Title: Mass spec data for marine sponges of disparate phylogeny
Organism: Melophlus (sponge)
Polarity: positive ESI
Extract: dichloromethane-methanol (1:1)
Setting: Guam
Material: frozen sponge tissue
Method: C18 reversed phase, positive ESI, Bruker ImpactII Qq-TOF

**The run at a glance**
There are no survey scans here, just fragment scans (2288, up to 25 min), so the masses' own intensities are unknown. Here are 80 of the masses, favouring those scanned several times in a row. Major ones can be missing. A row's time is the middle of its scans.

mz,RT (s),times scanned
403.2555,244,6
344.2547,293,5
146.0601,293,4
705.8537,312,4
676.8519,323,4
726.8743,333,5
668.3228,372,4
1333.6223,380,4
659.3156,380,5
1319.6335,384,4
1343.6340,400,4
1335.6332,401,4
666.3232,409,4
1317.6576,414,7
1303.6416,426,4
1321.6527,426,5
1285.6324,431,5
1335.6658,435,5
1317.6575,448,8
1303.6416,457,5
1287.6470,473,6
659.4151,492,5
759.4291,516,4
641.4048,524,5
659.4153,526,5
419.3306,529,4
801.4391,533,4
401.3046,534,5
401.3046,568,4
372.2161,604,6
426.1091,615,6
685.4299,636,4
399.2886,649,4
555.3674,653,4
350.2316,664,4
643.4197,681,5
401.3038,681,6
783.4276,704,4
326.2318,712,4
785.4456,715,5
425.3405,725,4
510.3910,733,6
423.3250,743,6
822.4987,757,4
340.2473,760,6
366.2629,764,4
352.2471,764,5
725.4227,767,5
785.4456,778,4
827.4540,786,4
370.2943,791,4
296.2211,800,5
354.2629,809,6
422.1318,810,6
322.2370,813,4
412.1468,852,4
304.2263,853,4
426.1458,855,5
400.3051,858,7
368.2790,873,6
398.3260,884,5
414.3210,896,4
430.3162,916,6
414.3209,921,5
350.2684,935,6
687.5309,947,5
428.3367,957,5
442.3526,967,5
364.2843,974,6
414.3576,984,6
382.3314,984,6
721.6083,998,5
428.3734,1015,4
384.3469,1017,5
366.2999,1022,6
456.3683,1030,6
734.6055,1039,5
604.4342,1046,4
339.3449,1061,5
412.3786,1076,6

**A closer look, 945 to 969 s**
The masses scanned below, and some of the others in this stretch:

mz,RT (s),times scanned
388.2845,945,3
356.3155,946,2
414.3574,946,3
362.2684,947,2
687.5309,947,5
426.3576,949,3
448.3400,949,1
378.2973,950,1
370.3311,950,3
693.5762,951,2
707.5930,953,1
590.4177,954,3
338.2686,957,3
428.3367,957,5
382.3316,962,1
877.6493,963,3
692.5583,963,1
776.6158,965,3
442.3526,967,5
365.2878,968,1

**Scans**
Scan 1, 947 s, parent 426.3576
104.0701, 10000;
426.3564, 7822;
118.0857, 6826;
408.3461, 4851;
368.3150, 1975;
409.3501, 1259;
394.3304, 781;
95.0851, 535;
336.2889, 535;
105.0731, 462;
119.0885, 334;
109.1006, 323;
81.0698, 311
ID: Composition C25H48NO4+; not identified further. Confidence 0.98.
Fragment ions:
- 95.0851 C7H11+
- 104.0701 C4H10NO2+
- 118.0857 C5H12NO2+
- 336.2889 C21H38NO2+
- 368.3150 C22H42NO3+
- 394.3304 C24H44NO3+
- 408.3461 C25H46NO3+
- 426.3564 C25H48NO4+ precursor

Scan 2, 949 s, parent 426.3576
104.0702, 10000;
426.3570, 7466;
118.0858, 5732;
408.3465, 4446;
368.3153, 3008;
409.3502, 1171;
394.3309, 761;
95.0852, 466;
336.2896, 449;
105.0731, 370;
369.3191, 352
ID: Composition C25H48NO4+; not identified further. Confidence 0.98.
Fragment ions:
- 95.0852 C7H11+
- 104.0702 C4H10NO2+
- 118.0858 C5H12NO2+
- 336.2896 C21H38NO2+
- 368.3153 C22H42NO3+
- 394.3309 C24H44NO3+
- 408.3465 C25H46NO3+
- 426.3570 C25H48NO4+ precursor

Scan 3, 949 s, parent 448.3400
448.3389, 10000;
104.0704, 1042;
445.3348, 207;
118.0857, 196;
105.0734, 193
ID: Composition C25H47NNaO4+; not identified further. This ion alone may not settle the call. Confidence 0.96.
Fragment ions:
- 104.0704 C4H10NO2+
- 118.0857 C5H12NO2+
- 448.3389 C25H47NNaO4+ precursor

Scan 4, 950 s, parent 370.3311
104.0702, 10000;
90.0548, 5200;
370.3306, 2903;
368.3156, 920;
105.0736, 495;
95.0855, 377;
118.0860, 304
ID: Composition C22H44NO3+; not identified further. Confidence 1.00.
Fragment ions:
- 90.0548 C3H8NO2+
- 104.0702 C4H10NO2+
- 370.3306 C22H44NO3+ precursor

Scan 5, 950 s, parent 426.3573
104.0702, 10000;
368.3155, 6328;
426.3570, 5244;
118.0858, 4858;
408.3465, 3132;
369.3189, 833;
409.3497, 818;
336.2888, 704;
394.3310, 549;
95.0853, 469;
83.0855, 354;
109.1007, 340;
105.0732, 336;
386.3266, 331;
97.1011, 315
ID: Composition C25H48NO4+; not identified further. Confidence 0.98.
Fragment ions:
- 95.0853 C7H11+
- 104.0702 C4H10NO2+
- 118.0858 C5H12NO2+
- 336.2888 C21H38NO2+
- 368.3155 C22H42NO3+
- 394.3310 C24H44NO3+
- 408.3465 C25H46NO3+
- 426.3570 C25H48NO4+ precursor

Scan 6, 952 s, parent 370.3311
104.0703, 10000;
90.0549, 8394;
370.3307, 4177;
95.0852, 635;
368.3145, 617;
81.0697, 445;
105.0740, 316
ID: Composition C22H44NO3+; not identified further. Confidence 1.00.
Fragment ions:
- 81.0697 C6H9+
- 90.0549 C3H8NO2+
- 95.0852 C7H11+
- 104.0703 C4H10NO2+
- 370.3307 C22H44NO3+ precursor

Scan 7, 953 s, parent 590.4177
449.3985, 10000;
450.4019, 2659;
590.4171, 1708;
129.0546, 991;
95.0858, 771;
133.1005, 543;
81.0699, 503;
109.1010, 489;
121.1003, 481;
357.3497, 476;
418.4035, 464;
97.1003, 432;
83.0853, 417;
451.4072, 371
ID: Composition C31H61NO7P+; not identified further. Confidence 0.95.
Fragment ions:
- 81.0699 C6H9+
- 83.0853 C6H11+
- 95.0858 C7H11+
- 97.1003 C7H13+
- 109.1010 C8H13+
- 121.1003 C9H13+
- 129.0546 C6H9O3+
- 133.1005 C10H13+
- 357.3497 C26H45+
- 418.4035 C28H52NO+
- 449.3985 C29H53O3+
- 590.4171 C31H61NO7P+ precursor

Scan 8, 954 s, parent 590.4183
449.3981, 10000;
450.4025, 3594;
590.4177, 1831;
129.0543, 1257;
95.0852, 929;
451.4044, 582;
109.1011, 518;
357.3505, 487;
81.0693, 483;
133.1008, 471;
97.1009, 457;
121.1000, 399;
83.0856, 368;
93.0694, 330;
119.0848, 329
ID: Composition C31H61NO7P+; not identified further. Confidence 0.95. Likely class: Glycerophospholipids.
Fragment ions:
- 81.0693 C6H9+
- 95.0852 C7H11+
- 97.1009 C7H13+
- 109.1011 C8H13+
- 129.0543 C6H9O3+
- 133.1008 C10H13+
- 357.3505 C26H45+
- 449.3981 C29H53O3+
- 590.4177 C31H61NO7P+ precursor

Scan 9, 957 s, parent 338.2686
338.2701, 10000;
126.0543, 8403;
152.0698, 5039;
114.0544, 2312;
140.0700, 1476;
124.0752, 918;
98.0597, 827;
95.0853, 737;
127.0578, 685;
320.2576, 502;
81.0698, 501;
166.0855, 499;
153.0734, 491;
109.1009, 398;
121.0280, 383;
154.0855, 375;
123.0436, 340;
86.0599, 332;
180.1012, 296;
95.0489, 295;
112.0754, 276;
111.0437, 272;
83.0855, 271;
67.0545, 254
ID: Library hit: CCCCCCCCCCCCCC(=O)c1c(O)c(C)n(C)c1O; C20H35NO3; [M+H]+. Chain isomers are possible.
Fragment ions:
- 67.0545 C5H7+
- 81.0698 C6H9+
- 83.0855 C6H11+
- 86.0599 C4H8NO+
- 95.0489 C6H7O+
- 95.0853 C7H11+
- 98.0597 C5H8NO+
- 109.1009 C8H13+
- 111.0437 C6H7O2+
- 112.0754 C6H10NO+
- 114.0544 C5H8NO2+
- 121.0280 C7H5O2+
- 123.0436 C7H7O2+
- 124.0752 C7H10NO+
- 126.0543 C6H8NO2+
- 140.0700 C7H10NO2+
- 152.0698 C8H10NO2+
- 154.0855 C8H12NO2+
- 166.0855 C9H12NO2+
- 180.1012 C10H14NO2+
- 320.2576 C20H34NO2+
- 338.2701 C20H36NO3+ precursor

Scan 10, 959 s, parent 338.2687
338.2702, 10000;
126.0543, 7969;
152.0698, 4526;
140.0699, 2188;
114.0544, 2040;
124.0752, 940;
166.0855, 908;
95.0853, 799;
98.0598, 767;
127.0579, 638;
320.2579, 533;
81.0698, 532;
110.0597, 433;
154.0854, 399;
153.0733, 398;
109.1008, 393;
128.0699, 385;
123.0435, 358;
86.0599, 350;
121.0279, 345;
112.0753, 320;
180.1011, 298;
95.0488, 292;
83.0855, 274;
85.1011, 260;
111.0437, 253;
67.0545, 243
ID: Level 2: C20H35NO3 | [M+H]+ | CCCCCCCCCCCCCC(=O)c1c(O)c(C)n(C)c1O Chain, branch and double-bond positions are not determined.
Fragment ions:
- 67.0545 C5H7+
- 81.0698 C6H9+
- 83.0855 C6H11+
- 85.1011 C6H13+
- 86.0599 C4H8NO+
- 95.0488 C6H7O+
- 95.0853 C7H11+
- 98.0598 C5H8NO+
- 109.1008 C8H13+
- 110.0597 C6H8NO+
- 111.0437 C6H7O2+
- 112.0753 C6H10NO+
- 114.0544 C5H8NO2+
- 121.0279 C7H5O2+
- 123.0435 C7H7O2+
- 124.0752 C7H10NO+
- 126.0543 C6H8NO2+
- 128.0699 C6H10NO2+
- 140.0699 C7H10NO2+
- 152.0698 C8H10NO2+
- 154.0854 C8H12NO2+
- 166.0855 C9H12NO2+
- 180.1011 C10H14NO2+
- 320.2579 C20H34NO2+
- 338.2702 C20H36NO3+ precursor

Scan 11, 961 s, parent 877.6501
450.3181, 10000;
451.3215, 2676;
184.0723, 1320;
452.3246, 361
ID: Composition C48H90N2NaO10+; not identified further. Confidence 0.99.
Fragment ions:
- 450.3181 C24H45NNaO5+

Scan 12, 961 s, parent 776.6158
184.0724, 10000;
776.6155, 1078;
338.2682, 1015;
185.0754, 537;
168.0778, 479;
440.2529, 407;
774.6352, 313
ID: Lipid: PC 35:0 (C43H86NO8P, [M+H]+). Only the total of carbons and double bonds is known.
Fragment ions:
- 168.0778 C5H15NO3P+
- 184.0724 C5H15NO4P+
- 338.2682 C20H36NO3+
- 776.6155 C43H87NO8P+ precursor

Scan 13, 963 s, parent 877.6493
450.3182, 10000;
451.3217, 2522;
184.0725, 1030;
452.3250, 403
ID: Composition C48H90N2NaO10+; not identified further. Confidence 0.99.
Fragment ions:
- 450.3182 C24H45NNaO5+

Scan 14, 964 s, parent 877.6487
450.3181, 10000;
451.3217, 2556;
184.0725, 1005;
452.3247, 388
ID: Composition C48H90N2NaO10+; not identified further. Confidence 0.99.
Fragment ions:
- 450.3181 C24H45NNaO5+

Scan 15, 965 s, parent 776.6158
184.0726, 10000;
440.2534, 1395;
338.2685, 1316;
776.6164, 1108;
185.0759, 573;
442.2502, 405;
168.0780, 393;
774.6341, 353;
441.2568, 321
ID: PC 35:0, C43H86NO8P, [M+H]+; phosphatidylcholine by its class-specific fragments.
Fragment ions:
- 184.0726 C5H15NO4P+
- 338.2685 C20H36NO3+
- 776.6164 C43H87NO8P+ precursor

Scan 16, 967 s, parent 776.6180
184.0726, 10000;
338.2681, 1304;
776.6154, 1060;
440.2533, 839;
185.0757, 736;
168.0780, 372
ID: [M+H]+ of PC 35:0, C43H86NO8P (rule-based lipid annotation).
Fragment ions:
- 184.0726 C5H15NO4P+
- 338.2681 C20H36NO3+
- 776.6154 C43H87NO8P+ precursor

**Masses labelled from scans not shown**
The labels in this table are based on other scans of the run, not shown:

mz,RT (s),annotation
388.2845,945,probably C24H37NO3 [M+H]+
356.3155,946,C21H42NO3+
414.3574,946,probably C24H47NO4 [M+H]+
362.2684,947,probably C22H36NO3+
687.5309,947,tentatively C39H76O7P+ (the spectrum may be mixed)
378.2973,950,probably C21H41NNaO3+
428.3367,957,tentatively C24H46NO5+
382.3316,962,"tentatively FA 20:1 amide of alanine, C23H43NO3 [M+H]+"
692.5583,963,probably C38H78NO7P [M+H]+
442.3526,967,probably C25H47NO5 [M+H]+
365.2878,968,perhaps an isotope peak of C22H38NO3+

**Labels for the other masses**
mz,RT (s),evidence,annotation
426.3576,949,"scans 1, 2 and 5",C25H48NO4+
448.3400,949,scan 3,probably C25H47NNaO4+
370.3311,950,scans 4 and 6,C22H44NO3+
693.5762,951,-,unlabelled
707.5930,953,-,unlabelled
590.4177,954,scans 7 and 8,C31H61NO7P+
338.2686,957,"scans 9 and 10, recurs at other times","putatively CCCCCCCCCCCCCC(=O)c1c(O)c(C)n(C)c1O or an isomer, C20H35NO3 [M+H]+ (perhaps background, or a peak's tail)"
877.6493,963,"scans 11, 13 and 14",C48H90N2NaO10+
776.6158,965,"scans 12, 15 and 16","PC 35:0, C43H86NO8P [M+H]+"